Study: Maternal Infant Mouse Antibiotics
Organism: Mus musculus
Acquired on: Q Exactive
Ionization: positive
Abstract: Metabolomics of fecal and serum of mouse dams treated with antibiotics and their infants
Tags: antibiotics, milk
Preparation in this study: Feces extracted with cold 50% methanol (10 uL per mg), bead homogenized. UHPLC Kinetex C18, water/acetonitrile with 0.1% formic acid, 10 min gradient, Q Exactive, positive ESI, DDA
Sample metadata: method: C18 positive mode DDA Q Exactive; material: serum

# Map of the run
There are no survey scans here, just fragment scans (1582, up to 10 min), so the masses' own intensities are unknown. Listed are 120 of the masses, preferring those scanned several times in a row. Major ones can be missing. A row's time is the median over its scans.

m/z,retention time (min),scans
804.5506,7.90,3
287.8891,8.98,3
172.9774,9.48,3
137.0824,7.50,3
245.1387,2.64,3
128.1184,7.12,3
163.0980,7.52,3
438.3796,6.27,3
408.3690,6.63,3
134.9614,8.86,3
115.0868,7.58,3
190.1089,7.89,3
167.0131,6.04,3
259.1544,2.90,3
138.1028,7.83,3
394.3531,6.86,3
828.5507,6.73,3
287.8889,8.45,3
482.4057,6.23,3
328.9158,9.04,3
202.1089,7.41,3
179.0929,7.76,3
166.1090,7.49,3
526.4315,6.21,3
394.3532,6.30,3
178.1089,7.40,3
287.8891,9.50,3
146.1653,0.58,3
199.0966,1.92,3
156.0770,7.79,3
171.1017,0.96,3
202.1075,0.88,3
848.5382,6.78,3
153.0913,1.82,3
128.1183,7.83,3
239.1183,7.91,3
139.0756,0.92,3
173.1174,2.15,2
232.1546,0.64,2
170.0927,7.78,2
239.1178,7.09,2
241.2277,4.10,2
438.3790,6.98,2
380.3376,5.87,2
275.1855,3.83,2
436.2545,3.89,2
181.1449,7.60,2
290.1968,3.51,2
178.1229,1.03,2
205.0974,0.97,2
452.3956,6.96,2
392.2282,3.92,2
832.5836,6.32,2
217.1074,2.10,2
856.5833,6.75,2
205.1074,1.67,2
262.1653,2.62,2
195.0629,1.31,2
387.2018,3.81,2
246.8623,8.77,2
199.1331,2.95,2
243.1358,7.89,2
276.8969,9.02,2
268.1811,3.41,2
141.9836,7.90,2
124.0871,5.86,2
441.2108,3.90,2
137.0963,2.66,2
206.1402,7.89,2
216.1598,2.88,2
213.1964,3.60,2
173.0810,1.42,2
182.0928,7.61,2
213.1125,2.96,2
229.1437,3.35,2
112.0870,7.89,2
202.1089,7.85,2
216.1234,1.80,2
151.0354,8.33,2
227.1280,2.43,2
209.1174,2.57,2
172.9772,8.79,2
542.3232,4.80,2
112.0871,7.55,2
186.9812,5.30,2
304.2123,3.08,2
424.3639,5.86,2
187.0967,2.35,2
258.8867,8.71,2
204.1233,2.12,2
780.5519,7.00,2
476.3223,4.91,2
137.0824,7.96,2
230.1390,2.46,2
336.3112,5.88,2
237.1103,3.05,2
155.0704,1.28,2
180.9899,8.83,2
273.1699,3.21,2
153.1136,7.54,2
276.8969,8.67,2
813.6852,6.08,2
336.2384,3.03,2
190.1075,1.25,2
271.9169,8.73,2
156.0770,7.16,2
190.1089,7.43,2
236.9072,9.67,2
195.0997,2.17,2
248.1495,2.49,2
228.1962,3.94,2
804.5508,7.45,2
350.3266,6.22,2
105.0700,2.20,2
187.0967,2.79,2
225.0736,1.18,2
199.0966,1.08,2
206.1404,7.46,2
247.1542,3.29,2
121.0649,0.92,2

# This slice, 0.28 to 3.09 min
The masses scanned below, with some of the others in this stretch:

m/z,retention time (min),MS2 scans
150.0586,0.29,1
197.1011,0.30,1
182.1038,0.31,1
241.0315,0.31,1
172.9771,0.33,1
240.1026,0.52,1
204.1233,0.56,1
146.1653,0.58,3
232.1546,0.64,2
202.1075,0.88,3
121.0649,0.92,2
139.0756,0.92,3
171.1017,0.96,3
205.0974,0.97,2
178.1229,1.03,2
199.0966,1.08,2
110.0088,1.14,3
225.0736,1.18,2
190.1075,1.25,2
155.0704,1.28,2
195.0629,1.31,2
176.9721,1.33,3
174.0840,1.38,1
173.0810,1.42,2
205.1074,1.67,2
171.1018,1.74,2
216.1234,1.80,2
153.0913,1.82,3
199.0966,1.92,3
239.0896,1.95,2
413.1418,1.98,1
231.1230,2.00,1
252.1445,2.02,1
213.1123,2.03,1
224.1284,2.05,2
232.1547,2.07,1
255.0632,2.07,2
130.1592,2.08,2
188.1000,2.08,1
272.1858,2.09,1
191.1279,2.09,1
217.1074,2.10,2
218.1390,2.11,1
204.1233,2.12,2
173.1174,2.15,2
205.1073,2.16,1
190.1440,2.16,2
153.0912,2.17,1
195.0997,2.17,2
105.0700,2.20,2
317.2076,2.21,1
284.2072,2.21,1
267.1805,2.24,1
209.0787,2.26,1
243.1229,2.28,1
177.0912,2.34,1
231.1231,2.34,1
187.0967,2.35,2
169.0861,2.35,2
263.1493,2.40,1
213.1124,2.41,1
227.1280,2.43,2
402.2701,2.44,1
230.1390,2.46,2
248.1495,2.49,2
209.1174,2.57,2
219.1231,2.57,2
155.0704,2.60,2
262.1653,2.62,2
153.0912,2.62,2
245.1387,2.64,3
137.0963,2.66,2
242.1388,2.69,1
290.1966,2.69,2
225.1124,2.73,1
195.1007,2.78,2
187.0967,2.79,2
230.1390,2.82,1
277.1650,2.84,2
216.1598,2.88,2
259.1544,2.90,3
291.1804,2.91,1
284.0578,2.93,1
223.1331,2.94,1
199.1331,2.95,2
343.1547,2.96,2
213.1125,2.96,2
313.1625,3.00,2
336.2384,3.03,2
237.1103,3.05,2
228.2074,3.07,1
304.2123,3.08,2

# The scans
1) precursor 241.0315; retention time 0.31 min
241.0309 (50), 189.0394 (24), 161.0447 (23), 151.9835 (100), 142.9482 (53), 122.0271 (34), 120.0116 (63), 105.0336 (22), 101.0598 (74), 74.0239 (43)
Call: [M+H]+ of C6H12N2O4S2; best candidate, uncertain: Cystine, NC(CSSCC(N)C(=O)O)C(=O)O.
Annotated peaks: m/z 241.0309 precursor; m/z 151.9835 C3H6NO2S2+; m/z 122.0271 C3H8NO2S+; m/z 120.0116 C3H6NO2S+; m/z 101.0598 C5H9O2+; m/z 74.0239 C2H4NO2+
Candidates for C6H12N2O4S2 [M+H]+, with the chance of each: Cystine, NC(CSSCC(N)C(=O)O)C(=O)O (58%); other (42%)

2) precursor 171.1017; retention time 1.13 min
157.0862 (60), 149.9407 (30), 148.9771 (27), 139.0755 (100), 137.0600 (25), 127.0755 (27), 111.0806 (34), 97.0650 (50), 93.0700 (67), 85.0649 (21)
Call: Likely formula C9H14O3 ([M+H]+, ion C9H15O3+).
Annotated peaks: m/z 157.0862 C8H13O3+; m/z 139.0755 C8H11O2+; m/z 137.0600 C8H9O2+; m/z 127.0755 C7H11O2+; m/z 111.0806 C7H11O+; m/z 97.0650 C6H9O+; m/z 93.0700 C7H9+; m/z 85.0649 C5H9O+

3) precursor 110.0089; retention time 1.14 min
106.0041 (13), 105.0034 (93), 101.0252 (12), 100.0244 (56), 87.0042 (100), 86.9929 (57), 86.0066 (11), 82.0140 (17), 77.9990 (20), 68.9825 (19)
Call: Reads as magnesium adduct ion (MgC3H4NO2+).

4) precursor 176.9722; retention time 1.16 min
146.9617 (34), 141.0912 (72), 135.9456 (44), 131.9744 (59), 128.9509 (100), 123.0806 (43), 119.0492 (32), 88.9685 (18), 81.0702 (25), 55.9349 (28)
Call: Reads as iron adduct ion (FeC3H7NO4+).

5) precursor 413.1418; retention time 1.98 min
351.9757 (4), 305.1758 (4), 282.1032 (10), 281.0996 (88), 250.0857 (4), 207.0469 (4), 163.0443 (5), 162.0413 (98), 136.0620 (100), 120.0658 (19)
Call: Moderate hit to N6-Threonylcarbamoyladenosine, C(=O)(O)C(NC(=O)Nc1ncnc2c1ncn2C1OC(CO)C(O)C1O)C(C)O; C15H20N6O8 as [M+H]+. The formula is firmer than the structure. Belongs to Nucleosides, nucleotides, and analogues / Purine nucleosides.
Annotated peaks: m/z 281.0996 C10H13N6O4+; m/z 162.0413 C6H4N5O+; m/z 136.0620 C5H6N5+; m/z 120.0658 C4H10NO3+

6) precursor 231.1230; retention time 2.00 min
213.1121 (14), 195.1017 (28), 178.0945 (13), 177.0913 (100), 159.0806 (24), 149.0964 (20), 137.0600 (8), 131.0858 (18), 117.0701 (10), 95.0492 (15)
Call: Likely formula C11H18O5 ([M+H]+, ion C11H19O5+).
Annotated peaks: m/z 213.1121 C11H17O4+; m/z 195.1017 C11H15O3+; m/z 177.0913 C11H13O2+; m/z 159.0806 C11H11O+; m/z 149.0964 C10H13O+; m/z 137.0600 C8H9O2+; m/z 131.0858 C10H11+; m/z 117.0701 C9H9+; m/z 95.0492 C6H7O+

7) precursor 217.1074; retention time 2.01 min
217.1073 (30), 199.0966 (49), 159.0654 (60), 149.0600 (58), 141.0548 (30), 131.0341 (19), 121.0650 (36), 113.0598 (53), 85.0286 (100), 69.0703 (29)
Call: Best ion formula, uncertain: C10H17O5+.
Annotated peaks: m/z 217.1073 precursor; m/z 199.0966 C10H15O4+; m/z 159.0654 C7H11O4+; m/z 149.0600 C9H9O2+; m/z 141.0548 C7H9O3+; m/z 131.0341 C5H7O4+; m/z 121.0650 C8H9O+; m/z 113.0598 C6H9O2+; m/z 85.0286 C4H5O2+; m/z 69.0703 C5H9+

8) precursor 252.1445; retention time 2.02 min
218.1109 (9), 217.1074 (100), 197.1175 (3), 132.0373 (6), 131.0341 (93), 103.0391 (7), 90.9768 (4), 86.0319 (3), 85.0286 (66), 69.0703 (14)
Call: Likely formula C10H18O6 ([M+NH4]+, ion C10H22NO6+).
Annotated peaks: m/z 217.1074 C10H17O5+; m/z 131.0341 C5H7O4+; m/z 103.0391 C4H7O3+; m/z 85.0286 C4H5O2+; m/z 69.0703 C5H9+

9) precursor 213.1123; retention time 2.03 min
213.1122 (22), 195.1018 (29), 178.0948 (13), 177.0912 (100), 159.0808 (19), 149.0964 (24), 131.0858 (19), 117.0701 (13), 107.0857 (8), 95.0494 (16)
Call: Appears at about the same time as scan 6, and together they fit one molecule, C11H18O5, as [M+H]+ there and [M+H-H2O]+ here. So this ion is probably C11H17O4+.
Annotated peaks: m/z 213.1122 precursor; m/z 195.1018 C11H15O3+; m/z 177.0912 C11H13O2+; m/z 159.0808 C11H11O+; m/z 149.0964 C10H13O+; m/z 131.0858 C10H11+; m/z 117.0701 C9H9+; m/z 107.0857 C8H11+; m/z 95.0494 C6H7O+

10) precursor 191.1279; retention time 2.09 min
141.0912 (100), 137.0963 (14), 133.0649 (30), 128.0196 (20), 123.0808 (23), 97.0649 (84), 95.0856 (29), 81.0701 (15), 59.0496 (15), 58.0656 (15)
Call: Likely formula C9H18O4 ([M+H]+, ion C9H19O4+).
Annotated peaks: m/z 141.0912 C8H13O2+; m/z 137.0963 C9H13O+; m/z 123.0808 C8H11O+; m/z 97.0649 C6H9O+; m/z 95.0856 C7H11+; m/z 81.0701 C6H9+; m/z 59.0496 C3H7O+

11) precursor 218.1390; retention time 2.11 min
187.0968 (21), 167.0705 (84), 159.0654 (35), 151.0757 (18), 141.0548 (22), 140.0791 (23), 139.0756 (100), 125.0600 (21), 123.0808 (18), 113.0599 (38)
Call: Likely formula C10H16O4 ([M+NH4]+, ion C10H20NO4+).
Annotated peaks: m/z 187.0968 C9H15O4+; m/z 159.0654 C7H11O4+; m/z 151.0757 C9H11O2+; m/z 141.0548 C7H9O3+; m/z 139.0756 C8H11O2+; m/z 125.0600 C7H9O2+; m/z 123.0808 C8H11O+; m/z 113.0599 C6H9O2+

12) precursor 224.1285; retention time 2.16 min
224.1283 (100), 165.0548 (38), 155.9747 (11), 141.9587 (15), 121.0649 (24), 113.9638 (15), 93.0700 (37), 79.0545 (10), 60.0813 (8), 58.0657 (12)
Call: The ion is C12H18NO3+.
Annotated peaks: m/z 224.1283 precursor; m/z 165.0548 C9H9O3+; m/z 121.0649 C8H9O+; m/z 93.0700 C7H9+; m/z 79.0545 C6H7+; m/z 60.0813 C3H10N+; m/z 58.0657 C3H8N+

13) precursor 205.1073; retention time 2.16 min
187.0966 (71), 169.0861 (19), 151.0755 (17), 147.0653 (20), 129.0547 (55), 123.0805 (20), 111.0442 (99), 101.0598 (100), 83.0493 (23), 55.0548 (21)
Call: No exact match. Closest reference: adipic acid, O=C(O)CCCCC(=O)O ([M+H]+ 147.0652), shifted by +58.0419 (+C3H6O). Formula C9H16O5, [M+H]+. The formula is firmer than the structure.
Annotated peaks: m/z 187.0966 C9H15O4+; m/z 169.0861 C9H13O3+; m/z 147.0653 C6H11O4+; m/z 129.0547 C6H9O3+; m/z 111.0442 C6H7O2+; m/z 101.0598 C5H9O2+; m/z 83.0493 C5H7O+; m/z 55.0548 C4H7+

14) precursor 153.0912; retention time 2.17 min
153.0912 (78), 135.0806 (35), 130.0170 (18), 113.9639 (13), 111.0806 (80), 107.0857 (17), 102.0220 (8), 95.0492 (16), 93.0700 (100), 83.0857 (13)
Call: The ion is C9H13O2+.
Annotated peaks: m/z 153.0912 precursor; m/z 135.0806 C9H11O+; m/z 111.0806 C7H11O+; m/z 107.0857 C8H11+; m/z 95.0492 C6H7O+; m/z 93.0700 C7H9+; m/z 83.0857 C6H11+

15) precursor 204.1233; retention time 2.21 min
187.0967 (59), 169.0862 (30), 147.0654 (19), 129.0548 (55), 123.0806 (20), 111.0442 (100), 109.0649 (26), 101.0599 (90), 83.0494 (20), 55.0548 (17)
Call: The ion is C9H18NO4+.
Annotated peaks: m/z 187.0967 C9H15O4+; m/z 169.0862 C9H13O3+; m/z 147.0654 C6H11O4+; m/z 129.0548 C6H9O3+; m/z 123.0806 C8H11O+; m/z 111.0442 C6H7O2+; m/z 109.0649 C7H9O+; m/z 101.0599 C5H9O2+; m/z 83.0494 C5H7O+; m/z 55.0548 C4H7+

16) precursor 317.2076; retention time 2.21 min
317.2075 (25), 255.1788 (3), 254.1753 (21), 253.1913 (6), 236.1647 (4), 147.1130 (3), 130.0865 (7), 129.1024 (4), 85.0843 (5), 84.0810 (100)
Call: Likely formula C15H28N2O5 ([M+H]+, ion C15H29N2O5+). Likely class: Carboxylic acids and derivatives.
Annotated peaks: m/z 317.2075 precursor; m/z 254.1753 C14H24NO3+; m/z 253.1913 C14H25N2O2+; m/z 130.0865 C6H12NO2+; m/z 84.0810 C5H10N+
Candidates for C15H28N2O5 [M+H]+, with the chance of each: 9-[[(5S)-5-amino-5-carboxypentyl]amino]-9-oxononanoic acid, NC(CCCCNC(=O)CCCCCCCC(=O)O)C(=O)O (34%); 9-[[(1S)-5-amino-1-carboxypentyl]amino]-9-oxononanoic acid, NCCCCC(NC(=O)CCCCCCCC(=O)O)C(=O)O (in silico) (13%); other (53%)

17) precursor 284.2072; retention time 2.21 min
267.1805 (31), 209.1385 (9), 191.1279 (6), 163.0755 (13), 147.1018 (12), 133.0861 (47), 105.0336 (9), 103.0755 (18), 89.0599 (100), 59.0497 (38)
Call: Likely formula C12H26O6 ([M+NH4]+, ion C12H30NO6+). Likely class: Organooxygen compounds.
Annotated peaks: m/z 267.1805 C12H27O6+; m/z 209.1385 C9H21O5+; m/z 191.1279 C9H19O4+; m/z 147.1018 C7H15O3+; m/z 133.0861 C6H13O3+; m/z 105.0336 C7H5O+; m/z 103.0755 C5H11O2+; m/z 89.0599 C4H9O2+; m/z 59.0497 C3H7O+
Candidates for C12H26O6 [M+NH4]+, with the chance of each: CC(CO)OCC(C)OCCOCCOCCO (in silico) (5%); CC(O)COC(C)COCCOCCOCCO (in silico) (5%); COCCOCCOCCOCCOC(C)CO (3%); other (87%)

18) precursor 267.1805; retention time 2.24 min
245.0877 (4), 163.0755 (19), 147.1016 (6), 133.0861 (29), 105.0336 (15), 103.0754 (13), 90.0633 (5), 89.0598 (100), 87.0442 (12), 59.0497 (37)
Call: Comes out with scan 17, and together they fit one molecule, C12H26O6, as [M+NH4]+ there and [M+H]+ here. The ion is then C12H27O6+.
Annotated peaks: m/z 147.1016 C7H15O3+; m/z 133.0861 C6H13O3+; m/z 105.0336 C7H5O+; m/z 103.0754 C5H11O2+; m/z 89.0598 C4H9O2+; m/z 87.0442 C4H7O2+; m/z 59.0497 C3H7O+
Candidates for C12H26O6 [M+H]+, with the chance of each: 2,5,8,11,14,17-Hexaoxaoctadecane, COCCOCCOCCOCCOCCOC (9%); OCCCOCCCOCCOCCOCCO (in silico) (3%); other (88%)

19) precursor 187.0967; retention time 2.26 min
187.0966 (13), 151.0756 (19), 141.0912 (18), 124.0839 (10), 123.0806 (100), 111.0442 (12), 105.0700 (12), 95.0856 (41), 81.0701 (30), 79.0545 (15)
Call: The ion is C9H15O4+.
Annotated peaks: m/z 187.0966 precursor; m/z 151.0756 C9H11O2+; m/z 141.0912 C8H13O2+; m/z 123.0806 C8H11O+; m/z 111.0442 C6H7O2+; m/z 105.0700 C8H9+; m/z 95.0856 C7H11+; m/z 81.0701 C6H9+; m/z 79.0545 C6H7+

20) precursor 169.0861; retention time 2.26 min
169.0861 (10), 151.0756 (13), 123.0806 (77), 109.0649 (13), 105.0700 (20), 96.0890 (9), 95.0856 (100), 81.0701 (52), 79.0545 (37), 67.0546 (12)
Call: The ion is C9H13O3+.
Annotated peaks: m/z 169.0861 precursor; m/z 151.0756 C9H11O2+; m/z 123.0806 C8H11O+; m/z 109.0649 C7H9O+; m/z 105.0700 C8H9+; m/z 95.0856 C7H11+; m/z 81.0701 C6H9+; m/z 79.0545 C6H7+; m/z 67.0546 C5H7+

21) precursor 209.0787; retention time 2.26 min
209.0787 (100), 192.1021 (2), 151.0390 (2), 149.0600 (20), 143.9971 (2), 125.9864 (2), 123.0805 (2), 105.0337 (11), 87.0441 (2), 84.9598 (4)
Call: The ion is C9H14NaO4+. This ion alone may not settle the call.
Annotated peaks: m/z 209.0787 precursor; m/z 149.0600 C9H9O2+; m/z 123.0805 C8H11O+; m/z 105.0337 C7H5O+; m/z 87.0441 C4H7O2+

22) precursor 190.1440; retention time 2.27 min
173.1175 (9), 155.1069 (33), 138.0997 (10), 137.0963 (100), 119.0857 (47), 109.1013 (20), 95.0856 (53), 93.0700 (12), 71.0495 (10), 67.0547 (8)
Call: The ion is C9H20NO3+.
Annotated peaks: m/z 173.1175 C9H17O3+; m/z 155.1069 C9H15O2+; m/z 137.0963 C9H13O+; m/z 119.0857 C9H11+; m/z 109.1013 C8H13+; m/z 95.0856 C7H11+; m/z 93.0700 C7H9+; m/z 71.0495 C4H7O+; m/z 67.0547 C5H7+

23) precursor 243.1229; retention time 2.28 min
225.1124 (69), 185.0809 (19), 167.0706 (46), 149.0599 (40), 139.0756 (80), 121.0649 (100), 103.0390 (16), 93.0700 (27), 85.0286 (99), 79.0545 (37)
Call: The ion is C12H19O5+.
Annotated peaks: m/z 225.1124 C12H17O4+; m/z 185.0809 C9H13O4+; m/z 167.0706 C9H11O3+; m/z 149.0599 C9H9O2+; m/z 139.0756 C8H11O2+; m/z 121.0649 C8H9O+; m/z 103.0390 C4H7O3+; m/z 93.0700 C7H9+; m/z 85.0286 C4H5O2+; m/z 79.0545 C6H7+

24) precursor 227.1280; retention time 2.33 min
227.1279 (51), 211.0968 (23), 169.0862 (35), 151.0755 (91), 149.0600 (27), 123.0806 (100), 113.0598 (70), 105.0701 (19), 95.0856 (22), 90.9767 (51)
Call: The ion is C12H19O4+.
Annotated peaks: m/z 227.1279 precursor; m/z 211.0968 C11H15O4+; m/z 169.0862 C9H13O3+; m/z 151.0755 C9H11O2+; m/z 149.0600 C9H9O2+; m/z 123.0806 C8H11O+; m/z 113.0598 C6H9O2+; m/z 105.0701 C8H9+; m/z 95.0856 C7H11+

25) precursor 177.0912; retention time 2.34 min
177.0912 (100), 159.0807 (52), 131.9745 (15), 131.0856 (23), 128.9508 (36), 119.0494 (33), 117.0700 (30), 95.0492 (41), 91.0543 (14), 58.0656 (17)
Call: The ion is C11H13O2+.
Annotated peaks: m/z 177.0912 precursor; m/z 159.0807 C11H11O+; m/z 131.0856 C10H11+; m/z 119.0494 C8H7O+; m/z 117.0700 C9H9+; m/z 95.0492 C6H7O+; m/z 91.0543 C7H7+

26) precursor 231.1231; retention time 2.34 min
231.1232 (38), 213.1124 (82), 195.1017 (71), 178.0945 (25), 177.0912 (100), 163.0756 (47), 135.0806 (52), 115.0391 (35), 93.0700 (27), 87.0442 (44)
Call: Best ion formula, uncertain: C11H19O5+.
Annotated peaks: m/z 231.1232 precursor; m/z 213.1124 C11H17O4+; m/z 195.1017 C11H15O3+; m/z 177.0912 C11H13O2+; m/z 163.0756 C10H11O2+; m/z 135.0806 C9H11O+; m/z 115.0391 C5H7O3+; m/z 93.0700 C7H9+; m/z 87.0442 C4H7O2+

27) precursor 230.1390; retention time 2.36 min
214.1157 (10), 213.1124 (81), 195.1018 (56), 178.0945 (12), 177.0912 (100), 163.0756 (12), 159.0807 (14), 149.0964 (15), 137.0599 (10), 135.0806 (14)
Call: Likely formula C11H16O4 ([M+NH4]+, ion C11H20NO4+).
Annotated peaks: m/z 213.1124 C11H17O4+; m/z 195.1018 C11H15O3+; m/z 177.0912 C11H13O2+; m/z 163.0756 C10H11O2+; m/z 159.0807 C11H11O+; m/z 149.0964 C10H13O+; m/z 137.0599 C8H9O2+; m/z 135.0806 C9H11O+
Candidates for C11H16O4 [M+NH4]+, with the chance of each: 3-(2-methyl-5-oxooxolan-2-yl)hexane-2,5-dione, CC(=O)CC(C(C)=O)C1(C)CCC(=O)O1 (8%); CC(=O)CCCC(=O)C1(C)CCC(=O)O1 (in silico) (7%); other (85%)

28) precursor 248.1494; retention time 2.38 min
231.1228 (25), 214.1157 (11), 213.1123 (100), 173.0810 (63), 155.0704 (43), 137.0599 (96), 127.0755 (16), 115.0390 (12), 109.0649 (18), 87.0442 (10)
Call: Likely formula C11H18O5 ([M+NH4]+, ion C11H22NO5+).
Annotated peaks: m/z 231.1228 C11H19O5+; m/z 213.1123 C11H17O4+; m/z 173.0810 C8H13O4+; m/z 155.0704 C8H11O3+; m/z 137.0599 C8H9O2+; m/z 127.0755 C7H11O2+; m/z 115.0390 C5H7O3+; m/z 109.0649 C7H9O+; m/z 87.0442 C4H7O2+

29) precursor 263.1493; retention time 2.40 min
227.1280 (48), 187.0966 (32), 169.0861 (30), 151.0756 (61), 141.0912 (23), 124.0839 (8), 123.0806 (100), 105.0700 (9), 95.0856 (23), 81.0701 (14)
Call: Likely formula C12H22O6 ([M+H]+, ion C12H23O6+).
Annotated peaks: m/z 227.1280 C12H19O4+; m/z 187.0966 C9H15O4+; m/z 169.0861 C9H13O3+; m/z 151.0756 C9H11O2+; m/z 141.0912 C8H13O2+; m/z 123.0806 C8H11O+; m/z 105.0700 C8H9+; m/z 95.0856 C7H11+; m/z 81.0701 C6H9+

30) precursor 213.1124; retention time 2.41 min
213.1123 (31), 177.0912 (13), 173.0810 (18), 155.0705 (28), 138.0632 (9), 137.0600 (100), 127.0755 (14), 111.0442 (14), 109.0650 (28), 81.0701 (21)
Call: Appears at about the same time as scan 27, and together they fit one molecule, C11H16O4, as [M+NH4]+ there and [M+H]+ here. That would make the ion C11H17O4+.
Annotated peaks: m/z 213.1123 precursor; m/z 177.0912 C11H13O2+; m/z 155.0705 C8H11O3+; m/z 137.0600 C8H9O2+; m/z 127.0755 C7H11O2+; m/z 111.0442 C6H7O2+; m/z 109.0650 C7H9O+; m/z 81.0701 C6H9+

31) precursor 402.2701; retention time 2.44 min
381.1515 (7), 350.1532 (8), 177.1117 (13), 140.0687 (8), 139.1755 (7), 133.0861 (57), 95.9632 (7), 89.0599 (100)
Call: Likely formula C17H36O9 ([M+NH4]+, ion C17H40NO9+).
Annotated peaks: m/z 177.1117 C8H17O4+; m/z 133.0861 C6H13O3+; m/z 89.0599 C4H9O2+
Candidates for C17H36O9 [M+NH4]+, with the chance of each: COCCOCCOCCOCCOCCOCCOCCOCCO (23%); OCCOCCOCCOCCCOCCOCCOCCOCCO (in silico) (6%); OCCOCCOCCCOCCOCCOCCOCCOCCO (in silico) (3%); other (68%)

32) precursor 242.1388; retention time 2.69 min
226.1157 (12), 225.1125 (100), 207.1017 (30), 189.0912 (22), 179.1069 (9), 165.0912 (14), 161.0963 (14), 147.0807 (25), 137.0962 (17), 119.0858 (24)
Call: The ion is C12H20NO4+.
Annotated peaks: m/z 225.1125 C12H17O4+; m/z 207.1017 C12H15O3+; m/z 189.0912 C12H13O2+; m/z 179.1069 C11H15O2+; m/z 165.0912 C10H13O2+; m/z 161.0963 C11H13O+; m/z 147.0807 C10H11O+; m/z 137.0962 C9H13O+; m/z 119.0858 C9H11+

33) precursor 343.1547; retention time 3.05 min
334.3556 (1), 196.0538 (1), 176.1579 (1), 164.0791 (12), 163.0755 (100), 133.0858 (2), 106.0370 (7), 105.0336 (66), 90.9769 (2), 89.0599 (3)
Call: [M+H]+ of C20H22O5; best candidate, uncertain: Di(propylene glycol) dibenzoate, CC(COCC(C)OC(=O)c1ccccc1)OC(=O)c1ccccc1. Likely class: Benzene and substituted derivatives.
Annotated peaks: m/z 163.0755 C10H11O2+; m/z 105.0336 C7H5O+
Candidates for C20H22O5 [M+H]+, with the chance of each: Di(propylene glycol) dibenzoate, CC(COCC(C)OC(=O)c1ccccc1)OC(=O)c1ccccc1 (61%); 2-(2-benzoyloxypropoxy)propyl benzoate, CC(COC(=O)c1ccccc1)OCC(C)OC(=O)c1ccccc1 (11%); 3-(3-benzoyloxypropoxy)propyl benzoate, O=C(OCCCOCCCOC(=O)c1ccccc1)c1ccccc1 (10%); 2-(1-benzoyloxypropan-2-yloxy)propyl benzoate, CC(COC(=O)c1ccccc1)OC(C)COC(=O)c1ccccc1 (9%); other (9%)

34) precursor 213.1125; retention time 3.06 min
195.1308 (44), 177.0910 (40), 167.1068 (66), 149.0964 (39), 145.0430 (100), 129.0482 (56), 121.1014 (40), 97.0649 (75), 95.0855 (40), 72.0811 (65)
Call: Likely formula C11H16O4 ([M+H]+, ion C11H17O4+).
Annotated peaks: m/z 177.0910 C11H13O2+; m/z 167.1068 C10H15O2+; m/z 149.0964 C10H13O+; m/z 121.1014 C9H13+; m/z 97.0649 C6H9O+; m/z 95.0855 C7H11+

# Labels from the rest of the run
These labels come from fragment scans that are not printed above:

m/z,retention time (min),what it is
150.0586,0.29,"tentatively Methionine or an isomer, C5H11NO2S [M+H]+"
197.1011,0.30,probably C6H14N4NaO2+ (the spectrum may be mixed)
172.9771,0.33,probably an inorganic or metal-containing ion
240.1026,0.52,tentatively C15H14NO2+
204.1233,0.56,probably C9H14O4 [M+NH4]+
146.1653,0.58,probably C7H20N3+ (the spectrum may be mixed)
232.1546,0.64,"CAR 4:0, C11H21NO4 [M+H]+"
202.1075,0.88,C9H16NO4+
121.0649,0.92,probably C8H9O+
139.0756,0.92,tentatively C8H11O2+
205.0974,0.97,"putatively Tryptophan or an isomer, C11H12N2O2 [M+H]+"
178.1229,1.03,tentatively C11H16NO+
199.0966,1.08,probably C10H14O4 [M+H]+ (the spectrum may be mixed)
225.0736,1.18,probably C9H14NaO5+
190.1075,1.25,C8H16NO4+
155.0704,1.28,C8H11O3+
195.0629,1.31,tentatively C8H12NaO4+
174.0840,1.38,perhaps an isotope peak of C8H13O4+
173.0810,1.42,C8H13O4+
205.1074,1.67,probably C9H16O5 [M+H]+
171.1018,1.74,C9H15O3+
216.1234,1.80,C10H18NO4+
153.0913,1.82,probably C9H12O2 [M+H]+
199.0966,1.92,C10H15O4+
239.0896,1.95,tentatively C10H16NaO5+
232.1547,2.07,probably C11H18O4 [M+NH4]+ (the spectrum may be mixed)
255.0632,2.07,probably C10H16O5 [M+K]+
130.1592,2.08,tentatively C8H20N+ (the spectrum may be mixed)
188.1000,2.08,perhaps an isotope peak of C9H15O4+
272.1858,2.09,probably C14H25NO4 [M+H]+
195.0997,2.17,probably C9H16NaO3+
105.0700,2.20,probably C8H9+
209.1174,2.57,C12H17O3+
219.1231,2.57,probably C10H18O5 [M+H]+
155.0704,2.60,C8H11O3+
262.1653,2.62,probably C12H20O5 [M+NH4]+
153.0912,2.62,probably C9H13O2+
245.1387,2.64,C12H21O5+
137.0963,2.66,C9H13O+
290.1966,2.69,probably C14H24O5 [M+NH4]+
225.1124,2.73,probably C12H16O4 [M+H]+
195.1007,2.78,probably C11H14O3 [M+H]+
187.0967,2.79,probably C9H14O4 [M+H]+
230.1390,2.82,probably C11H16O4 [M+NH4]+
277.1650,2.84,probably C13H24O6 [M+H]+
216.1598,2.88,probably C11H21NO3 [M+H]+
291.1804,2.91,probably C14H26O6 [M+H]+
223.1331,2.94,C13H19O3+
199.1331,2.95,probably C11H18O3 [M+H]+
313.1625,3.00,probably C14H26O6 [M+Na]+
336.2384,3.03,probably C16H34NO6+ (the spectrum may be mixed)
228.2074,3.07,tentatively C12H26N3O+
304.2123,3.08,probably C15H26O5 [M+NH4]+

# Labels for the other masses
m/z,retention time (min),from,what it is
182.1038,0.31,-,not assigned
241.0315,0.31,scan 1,"tentatively Cystine, C6H12N2O4S2 [M+H]+"
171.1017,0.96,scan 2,probably C9H14O3 [M+H]+
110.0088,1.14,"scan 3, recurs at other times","probably a magnesium adduct ion (perhaps background, or a peak's tail)"
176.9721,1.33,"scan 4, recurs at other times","probably an iron adduct ion (perhaps background, or a peak's tail)"
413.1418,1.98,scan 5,"tentatively N6-Threonylcarbamoyladenosine or an isomer, C15H20N6O8 [M+H]+"
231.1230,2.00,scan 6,probably C11H18O5 [M+H]+
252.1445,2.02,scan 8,probably C10H18O6 [M+NH4]+
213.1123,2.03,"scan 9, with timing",probably [M+H-H2O]+ of the molecule that gives 231.1230 (C11H18O5)
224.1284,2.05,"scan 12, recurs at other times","C12H18NO3+ (perhaps background, or a peak's tail)"
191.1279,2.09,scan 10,probably C9H18O4 [M+H]+
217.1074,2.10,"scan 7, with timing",probably [M+H]+ of the molecule that gives 255.0632 (C10H16O5)
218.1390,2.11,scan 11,probably C10H16O4 [M+NH4]+
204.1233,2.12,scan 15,C9H18NO4+
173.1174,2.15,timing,probably [M+H-H2O]+ of the molecule that gives 191.1279 (C9H18O4)
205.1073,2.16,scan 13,probably C9H16O5 [M+H]+
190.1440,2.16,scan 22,C9H20NO3+
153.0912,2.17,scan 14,C9H13O2+
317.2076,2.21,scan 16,probably C15H28N2O5 [M+H]+
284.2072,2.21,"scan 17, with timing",probably [M+NH4]+ of the molecule that gives 267.1805 (C12H26O6)
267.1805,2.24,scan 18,probably C12H26O6 [M+H]+
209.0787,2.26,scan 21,probably C9H14NaO4+
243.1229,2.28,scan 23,C12H19O5+
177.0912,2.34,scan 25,C11H13O2+
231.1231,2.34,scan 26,tentatively C11H19O5+
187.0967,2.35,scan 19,C9H15O4+
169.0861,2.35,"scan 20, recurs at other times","C9H13O3+ (perhaps background, or a peak's tail)"
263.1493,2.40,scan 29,probably C12H22O6 [M+H]+
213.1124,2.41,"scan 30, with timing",probably [M+H-H2O]+ of the molecule that gives 248.1495 (C11H18O5)
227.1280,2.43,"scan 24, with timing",probably [M+H-2H2O]+ of the molecule that gives 263.1493 (C12H22O6)
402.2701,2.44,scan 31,probably C17H36O9 [M+NH4]+
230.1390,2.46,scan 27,probably C11H16O4 [M+NH4]+
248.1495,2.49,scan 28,probably C11H18O5 [M+NH4]+
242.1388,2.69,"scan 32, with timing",probably [M+NH4]+ of the molecule that gives 225.1124 (C12H16O4)
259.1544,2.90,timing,probably [M+H-H2O]+ of the molecule that gives 277.1650 (C13H24O6)
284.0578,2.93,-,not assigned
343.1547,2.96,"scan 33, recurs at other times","tentatively Di(propylene glycol) dibenzoate, C20H22O5 [M+H]+, usually a lab contaminant (perhaps background, or a peak's tail)"
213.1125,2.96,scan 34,probably C11H16O4 [M+H]+
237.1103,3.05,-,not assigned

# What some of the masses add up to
- At 2.00 min, 2 masses probably come from one molecule, C11H18O5: 231.1230 [M+H]+ and 213.1123 [M+H-H2O]+.
- At 2.07 min, 2 masses probably come from one molecule, C10H16O5: 255.0632 [M+K]+ and 217.1074 [M+H]+.
- At 2.09 min, 2 masses probably come from one molecule, C9H18O4: 191.1279 [M+H]+ and 173.1174 [M+H-H2O]+.
- At 2.24 min, 2 masses probably come from one molecule, C12H26O6: 267.1805 [M+H]+ and 284.2072 [M+NH4]+.
- At 2.40 min, 2 masses probably come from one molecule, C12H22O6: 263.1493 [M+H]+ and 227.1280 [M+H-2H2O]+.
- At 2.49 min, 2 masses probably come from one molecule, C11H18O5: 248.1495 [M+NH4]+ and 213.1124 [M+H-H2O]+.
- At 2.73 min, 2 masses probably come from one molecule, C12H16O4: 225.1124 [M+H]+ and 242.1388 [M+NH4]+.
- At 2.84 min, 2 masses probably come from one molecule, C13H24O6: 277.1650 [M+H]+ and 259.1544 [M+H-H2O]+.